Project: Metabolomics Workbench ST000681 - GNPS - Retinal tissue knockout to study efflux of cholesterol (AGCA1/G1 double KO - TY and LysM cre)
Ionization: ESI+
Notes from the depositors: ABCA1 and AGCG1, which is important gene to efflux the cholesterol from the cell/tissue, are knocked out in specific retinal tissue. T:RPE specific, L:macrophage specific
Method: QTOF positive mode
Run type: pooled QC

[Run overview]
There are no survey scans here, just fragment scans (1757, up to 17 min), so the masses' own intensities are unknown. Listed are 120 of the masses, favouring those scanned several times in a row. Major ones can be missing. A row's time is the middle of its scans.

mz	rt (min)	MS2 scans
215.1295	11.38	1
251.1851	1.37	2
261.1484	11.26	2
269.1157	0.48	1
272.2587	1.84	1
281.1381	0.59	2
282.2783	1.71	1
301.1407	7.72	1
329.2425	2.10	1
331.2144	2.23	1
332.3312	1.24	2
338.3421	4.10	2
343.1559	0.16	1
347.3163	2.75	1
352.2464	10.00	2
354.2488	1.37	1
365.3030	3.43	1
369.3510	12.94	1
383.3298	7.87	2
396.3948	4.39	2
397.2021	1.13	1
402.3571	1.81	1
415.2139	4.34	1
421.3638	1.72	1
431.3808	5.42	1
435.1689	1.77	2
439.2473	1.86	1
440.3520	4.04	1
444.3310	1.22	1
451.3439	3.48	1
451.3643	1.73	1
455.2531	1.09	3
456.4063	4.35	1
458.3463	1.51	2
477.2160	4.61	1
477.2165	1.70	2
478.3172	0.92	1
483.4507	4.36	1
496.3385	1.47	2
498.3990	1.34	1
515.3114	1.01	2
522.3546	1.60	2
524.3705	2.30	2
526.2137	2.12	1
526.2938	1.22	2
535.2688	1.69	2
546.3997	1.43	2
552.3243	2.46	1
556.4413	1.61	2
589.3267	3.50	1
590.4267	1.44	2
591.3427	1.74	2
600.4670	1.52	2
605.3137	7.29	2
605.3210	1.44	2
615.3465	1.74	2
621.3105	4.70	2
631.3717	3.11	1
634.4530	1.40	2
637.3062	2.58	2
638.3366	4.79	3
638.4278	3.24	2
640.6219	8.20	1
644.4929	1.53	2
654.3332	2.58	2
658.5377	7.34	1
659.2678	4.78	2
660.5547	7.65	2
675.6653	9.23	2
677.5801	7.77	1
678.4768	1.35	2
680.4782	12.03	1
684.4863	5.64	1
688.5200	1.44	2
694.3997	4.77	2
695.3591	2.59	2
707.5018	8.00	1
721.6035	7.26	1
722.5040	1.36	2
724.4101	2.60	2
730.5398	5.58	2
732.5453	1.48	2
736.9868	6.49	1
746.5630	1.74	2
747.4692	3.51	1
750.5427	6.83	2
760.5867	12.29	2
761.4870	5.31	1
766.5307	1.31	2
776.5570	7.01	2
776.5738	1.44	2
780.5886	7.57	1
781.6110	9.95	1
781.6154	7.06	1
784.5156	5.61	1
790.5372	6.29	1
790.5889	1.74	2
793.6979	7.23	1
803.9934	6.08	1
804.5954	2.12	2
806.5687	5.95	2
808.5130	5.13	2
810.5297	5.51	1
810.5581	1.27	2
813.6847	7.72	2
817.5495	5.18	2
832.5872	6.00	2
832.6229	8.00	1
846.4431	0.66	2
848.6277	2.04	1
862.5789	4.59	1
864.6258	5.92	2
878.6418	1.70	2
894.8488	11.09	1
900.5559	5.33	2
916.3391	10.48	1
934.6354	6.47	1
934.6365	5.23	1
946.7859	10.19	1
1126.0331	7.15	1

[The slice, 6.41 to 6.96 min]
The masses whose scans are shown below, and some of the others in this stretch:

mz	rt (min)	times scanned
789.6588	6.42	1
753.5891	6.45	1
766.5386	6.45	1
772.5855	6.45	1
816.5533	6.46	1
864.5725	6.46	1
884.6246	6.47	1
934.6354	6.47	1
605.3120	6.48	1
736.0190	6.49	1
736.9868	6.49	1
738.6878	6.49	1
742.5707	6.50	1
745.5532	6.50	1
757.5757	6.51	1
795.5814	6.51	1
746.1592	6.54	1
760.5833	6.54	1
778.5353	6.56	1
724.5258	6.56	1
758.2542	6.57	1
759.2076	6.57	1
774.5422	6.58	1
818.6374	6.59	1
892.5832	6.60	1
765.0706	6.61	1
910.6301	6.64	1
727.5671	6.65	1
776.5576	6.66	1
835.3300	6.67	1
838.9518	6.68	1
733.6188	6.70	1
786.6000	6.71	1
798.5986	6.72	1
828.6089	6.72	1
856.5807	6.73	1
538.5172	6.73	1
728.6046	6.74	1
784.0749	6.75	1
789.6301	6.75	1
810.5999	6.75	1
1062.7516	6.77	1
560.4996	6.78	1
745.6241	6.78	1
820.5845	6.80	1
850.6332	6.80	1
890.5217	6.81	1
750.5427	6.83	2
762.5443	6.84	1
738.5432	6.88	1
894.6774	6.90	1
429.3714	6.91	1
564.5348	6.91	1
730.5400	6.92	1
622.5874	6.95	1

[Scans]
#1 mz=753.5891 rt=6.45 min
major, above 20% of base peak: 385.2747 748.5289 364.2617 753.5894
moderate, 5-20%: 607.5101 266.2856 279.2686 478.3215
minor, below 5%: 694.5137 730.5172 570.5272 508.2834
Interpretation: Tentatively the lipid SM 36:1;O2 (C41H83N2O6P, [M+Na]+).
Assigned peaks: 753.5894 C41H83N2NaO6P+ (precursor); 694.5137 C38H74NNaO6P+ (loss of C3H9N); 279.2686 C19H35O+; 266.2856 C18H36N+

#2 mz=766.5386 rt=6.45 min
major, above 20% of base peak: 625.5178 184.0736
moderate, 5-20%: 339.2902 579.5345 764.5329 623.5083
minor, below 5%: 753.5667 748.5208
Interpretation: Ion formula C43H77NO8P+; adduct and structure open. Class: Glycerophospholipids.
Assigned peaks: 625.5178 C41H69O4+; 579.5345 C37H71O4+; 339.2902 C21H39O3+; 184.0736 C5H15NO4P+

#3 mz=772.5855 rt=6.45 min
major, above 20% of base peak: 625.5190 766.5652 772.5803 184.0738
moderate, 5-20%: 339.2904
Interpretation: Likely formula C43H82NO8P ([M+H]+, ion C43H83NO8P+). Class: Glycerophospholipids.
Assigned peaks: 772.5803 C43H83NO8P+ (precursor); 339.2904 C21H39O3+; 184.0738 C5H15NO4P+

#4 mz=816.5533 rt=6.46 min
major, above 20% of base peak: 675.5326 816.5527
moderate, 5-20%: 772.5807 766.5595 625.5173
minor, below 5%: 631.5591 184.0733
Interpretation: Comes out with scan 3, and the two masses fit one molecule, C43H82NO8P, as [M+H]+ there and [M+2Na-H]+ here. Going by this scan only: Fragments are those of a phosphatidylethanolamine. Mass fits PE 42:8, C47H78NO8P, as [M+H]+. Sum composition; the individual chains are not resolved.

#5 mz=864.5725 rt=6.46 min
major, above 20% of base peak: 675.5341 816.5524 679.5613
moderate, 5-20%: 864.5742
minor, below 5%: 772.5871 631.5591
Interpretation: The ion is best explained as C48H83NO10P+.
Assigned peaks: 864.5742 C48H83NO10P+ (precursor); 816.5524 C47H79NO8P+ (loss of CH4O2)

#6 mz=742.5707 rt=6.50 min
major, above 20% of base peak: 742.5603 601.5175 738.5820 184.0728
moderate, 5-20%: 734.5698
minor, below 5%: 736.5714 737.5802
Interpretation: Tentative composition C42H81NO7P+.
Assigned peaks: 601.5175 C39H69O4+; 184.0728 C5H15NO4P+

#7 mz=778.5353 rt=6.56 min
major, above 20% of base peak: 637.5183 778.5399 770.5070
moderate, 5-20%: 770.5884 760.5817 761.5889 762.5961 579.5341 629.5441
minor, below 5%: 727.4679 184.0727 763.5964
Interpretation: PE 39:6, C44H76NO8P, [M+H]+; phosphatidylethanolamine by its class-specific fragments. Sum composition; the individual chains are not resolved.
Assigned peaks: 778.5399 C44H77NO8P+ (precursor); 637.5183 C42H69O4+; 579.5341 C37H71O4+

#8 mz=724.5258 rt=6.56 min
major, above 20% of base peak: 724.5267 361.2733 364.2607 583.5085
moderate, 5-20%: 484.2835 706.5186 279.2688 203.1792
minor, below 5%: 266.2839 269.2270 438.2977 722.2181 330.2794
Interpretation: Ion formula C41H75NO7P+; adduct and structure open. Class: Glycerophospholipids.
Assigned peaks: 724.5267 C41H75NO7P+ (precursor); 706.5186 C41H73NO6P+ (loss of H2O); 583.5085 C39H67O3+; 484.2835 C25H43NO6P+; 361.2733 C23H37O3+; 279.2688 C19H35O+; 269.2270 C20H29+; 266.2839 C18H36N+; 203.1792 C15H23+

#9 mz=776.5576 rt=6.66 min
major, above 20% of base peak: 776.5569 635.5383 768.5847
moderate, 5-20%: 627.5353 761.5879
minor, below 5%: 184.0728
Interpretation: Tentative composition C45H79NO7P+. Class: Glycerophospholipids.
Assigned peaks: 776.5569 C45H79NO7P+ (precursor); 635.5383 C43H71O3+; 627.5353 C41H71O4+; 184.0728 C5H15NO4P+

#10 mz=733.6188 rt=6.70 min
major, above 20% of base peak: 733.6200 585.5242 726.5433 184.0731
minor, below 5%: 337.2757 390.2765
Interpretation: [M+H]+ of SM 36:0;O2, C41H85N2O6P (rule-based lipid annotation). Only the total of carbons and double bonds is known.
Assigned peaks: 733.6200 C41H86N2O6P+ (precursor); 184.0731 C5H15NO4P+

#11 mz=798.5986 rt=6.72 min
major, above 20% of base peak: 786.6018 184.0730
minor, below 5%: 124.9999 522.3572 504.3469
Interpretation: Ion formula C45H85NO8P+; adduct and structure open. Class: Glycerophospholipids.
Assigned peaks: 184.0730 C5H15NO4P+

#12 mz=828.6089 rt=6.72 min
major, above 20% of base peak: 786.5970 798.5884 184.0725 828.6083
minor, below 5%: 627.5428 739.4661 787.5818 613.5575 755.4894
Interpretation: Tentative composition C46H87NO9P+. This ion alone may not settle the call.
Assigned peaks: 828.6083 C46H87NO9P+ (precursor); 786.5970 C44H85NO8P+ (loss of C2H2O); 184.0725 C5H15NO4P+

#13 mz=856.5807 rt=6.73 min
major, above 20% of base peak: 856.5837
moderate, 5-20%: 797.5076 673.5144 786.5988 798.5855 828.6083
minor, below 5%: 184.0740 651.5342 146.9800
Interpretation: Likely formula C48H84NO8P ([M+Na]+, ion C48H84NNaO8P+).

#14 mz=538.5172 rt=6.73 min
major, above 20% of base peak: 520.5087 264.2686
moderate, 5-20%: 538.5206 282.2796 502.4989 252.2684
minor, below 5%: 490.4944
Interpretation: [M+H]+ of Cer 18:1;O2/16:0, C34H67NO3 (rule-based lipid annotation).
Assigned peaks: 538.5206 C34H68NO3+ (precursor); 520.5087 C34H66NO2+ (loss of H2O); 502.4989 C34H64NO+ (loss of 2 H2O); 282.2796 C18H36NO+; 264.2686 C18H34N+; 252.2684 C17H34N+

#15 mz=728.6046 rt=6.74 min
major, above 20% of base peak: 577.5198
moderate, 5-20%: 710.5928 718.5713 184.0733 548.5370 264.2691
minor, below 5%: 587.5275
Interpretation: Likely the lipid HexCer 36:1;O2 (C42H81NO8, [M+H]+). A better scan would help confirm this.
Assigned peaks: 710.5928 C42H80NO7+ (loss of H2O); 587.5275 C35H71O6+; 577.5198 C37H69O4+; 548.5370 C36H70NO2+; 264.2691 C18H34N+

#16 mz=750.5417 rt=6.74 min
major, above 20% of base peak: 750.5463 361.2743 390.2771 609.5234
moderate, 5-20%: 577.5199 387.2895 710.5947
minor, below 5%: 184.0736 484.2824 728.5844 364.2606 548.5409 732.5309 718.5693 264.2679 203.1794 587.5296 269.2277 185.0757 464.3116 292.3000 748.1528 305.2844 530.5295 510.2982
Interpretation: Ion formula C43H77NO7P+; adduct and structure open. Class: Glycerophospholipids.
Assigned peaks: 750.5463 C43H77NO7P+ (precursor); 732.5309 C43H75NO6P+ (loss of H2O); 609.5234 C41H69O3+; 577.5199 C37H69O4+; 548.5409 C36H70NO2+; 484.2824 C25H43NO6P+; 387.2895 C25H39O3+; 364.2606 C18H39NO4P+; 361.2743 C23H37O3+; 264.2679 C18H34N+; 203.1794 C15H23+; 184.0736 C5H15NO4P+

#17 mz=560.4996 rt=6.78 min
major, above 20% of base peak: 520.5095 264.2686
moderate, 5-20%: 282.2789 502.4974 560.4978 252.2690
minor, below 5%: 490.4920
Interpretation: Comes out with scan 14, and together they fit one molecule, C34H67NO3, as [M+H]+ there and [M+Na]+ here. Likely the lipid Cer 34:1;O2 (C34H67NO3, [M+Na]+).
Assigned peaks: 560.4978 C34H67NNaO3+ (precursor); 520.5095 C34H66NO2+ (loss of HNaO); 282.2789 C18H36NO+; 264.2686 C18H34N+; 252.2690 C17H34N+

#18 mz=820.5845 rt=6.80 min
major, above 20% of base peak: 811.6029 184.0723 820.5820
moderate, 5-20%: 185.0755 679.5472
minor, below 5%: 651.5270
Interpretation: Tentative composition C47H83NO8P+. Much of the strong signal is not assigned to this ion.

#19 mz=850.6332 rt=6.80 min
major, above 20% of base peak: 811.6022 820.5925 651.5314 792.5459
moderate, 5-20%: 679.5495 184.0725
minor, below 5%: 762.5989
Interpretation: Tentative composition C49H89NO8P+.

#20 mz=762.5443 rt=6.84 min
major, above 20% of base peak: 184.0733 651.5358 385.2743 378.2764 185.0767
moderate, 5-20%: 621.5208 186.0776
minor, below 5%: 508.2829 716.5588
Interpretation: Ion formula C44H77NO7P+; adduct and structure open. Class: Glycerophospholipids.
Assigned peaks: 651.5358 C43H71O4+; 508.2829 C27H43NO6P+; 385.2743 C25H37O3+; 184.0733 C5H15NO4P+

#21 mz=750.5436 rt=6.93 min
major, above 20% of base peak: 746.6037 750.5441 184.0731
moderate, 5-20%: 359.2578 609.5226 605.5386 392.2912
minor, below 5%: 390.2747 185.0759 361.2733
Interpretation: Ion formula C43H77NO7P+; adduct and structure open. A better scan would help confirm this.

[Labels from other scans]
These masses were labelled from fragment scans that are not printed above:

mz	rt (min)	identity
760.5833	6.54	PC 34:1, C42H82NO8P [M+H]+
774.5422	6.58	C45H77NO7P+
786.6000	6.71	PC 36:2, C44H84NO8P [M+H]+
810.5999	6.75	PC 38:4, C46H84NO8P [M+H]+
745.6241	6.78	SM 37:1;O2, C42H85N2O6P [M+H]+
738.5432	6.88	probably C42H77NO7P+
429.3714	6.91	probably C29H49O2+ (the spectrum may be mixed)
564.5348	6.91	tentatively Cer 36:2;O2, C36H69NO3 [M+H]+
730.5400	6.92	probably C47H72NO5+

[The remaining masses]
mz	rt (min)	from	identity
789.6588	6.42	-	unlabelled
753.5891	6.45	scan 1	tentatively SM 36:1;O2, C41H83N2O6P [M+Na]+
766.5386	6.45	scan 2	C43H77NO8P+
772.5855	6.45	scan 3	probably C43H82NO8P [M+H]+
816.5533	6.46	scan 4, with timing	PE 42:8, C47H78NO8P [M+H]+, though it may just be [M+2Na-H]+ of the molecule that gives 772.5855 (C43H82NO8P)
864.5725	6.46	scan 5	C48H83NO10P+
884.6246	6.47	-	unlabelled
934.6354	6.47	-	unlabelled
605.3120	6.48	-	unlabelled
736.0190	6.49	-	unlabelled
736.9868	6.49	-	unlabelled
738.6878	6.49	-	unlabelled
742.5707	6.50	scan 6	tentatively C42H81NO7P+
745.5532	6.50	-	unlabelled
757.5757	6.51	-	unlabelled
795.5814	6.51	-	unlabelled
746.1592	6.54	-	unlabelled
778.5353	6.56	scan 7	PE 39:6, C44H76NO8P [M+H]+
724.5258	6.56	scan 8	C41H75NO7P+
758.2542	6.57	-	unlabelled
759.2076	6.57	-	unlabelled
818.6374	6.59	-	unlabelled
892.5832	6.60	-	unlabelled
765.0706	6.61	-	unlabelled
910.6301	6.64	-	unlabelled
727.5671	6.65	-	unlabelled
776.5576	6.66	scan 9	tentatively C45H79NO7P+
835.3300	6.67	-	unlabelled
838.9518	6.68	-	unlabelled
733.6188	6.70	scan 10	SM 36:0;O2, C41H85N2O6P [M+H]+
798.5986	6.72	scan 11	C45H85NO8P+
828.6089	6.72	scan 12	tentatively C46H87NO9P+
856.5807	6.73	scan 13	probably C48H84NO8P [M+Na]+
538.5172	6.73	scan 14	Cer 18:1;O2/16:0, C34H67NO3 [M+H]+
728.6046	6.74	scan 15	likely HexCer 36:1;O2, C42H81NO8 [M+H]+
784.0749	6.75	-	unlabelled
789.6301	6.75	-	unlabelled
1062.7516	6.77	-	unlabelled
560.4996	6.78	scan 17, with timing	probably [M+Na]+ of the molecule that gives 538.5172 (Cer 18:1;O2/16:0)
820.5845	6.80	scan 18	tentatively C47H83NO8P+ (the spectrum may be mixed)
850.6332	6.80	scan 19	tentatively C49H89NO8P+
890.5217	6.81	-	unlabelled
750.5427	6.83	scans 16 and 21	C43H77NO7P+
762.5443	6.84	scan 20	C44H77NO7P+
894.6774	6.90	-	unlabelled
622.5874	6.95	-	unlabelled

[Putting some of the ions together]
- At 6.73 min, 2 masses probably come from one molecule, Cer 18:1;O2/16:0 (C34H67NO3): 538.5172 [M+H]+ and 560.4996 [M+Na]+.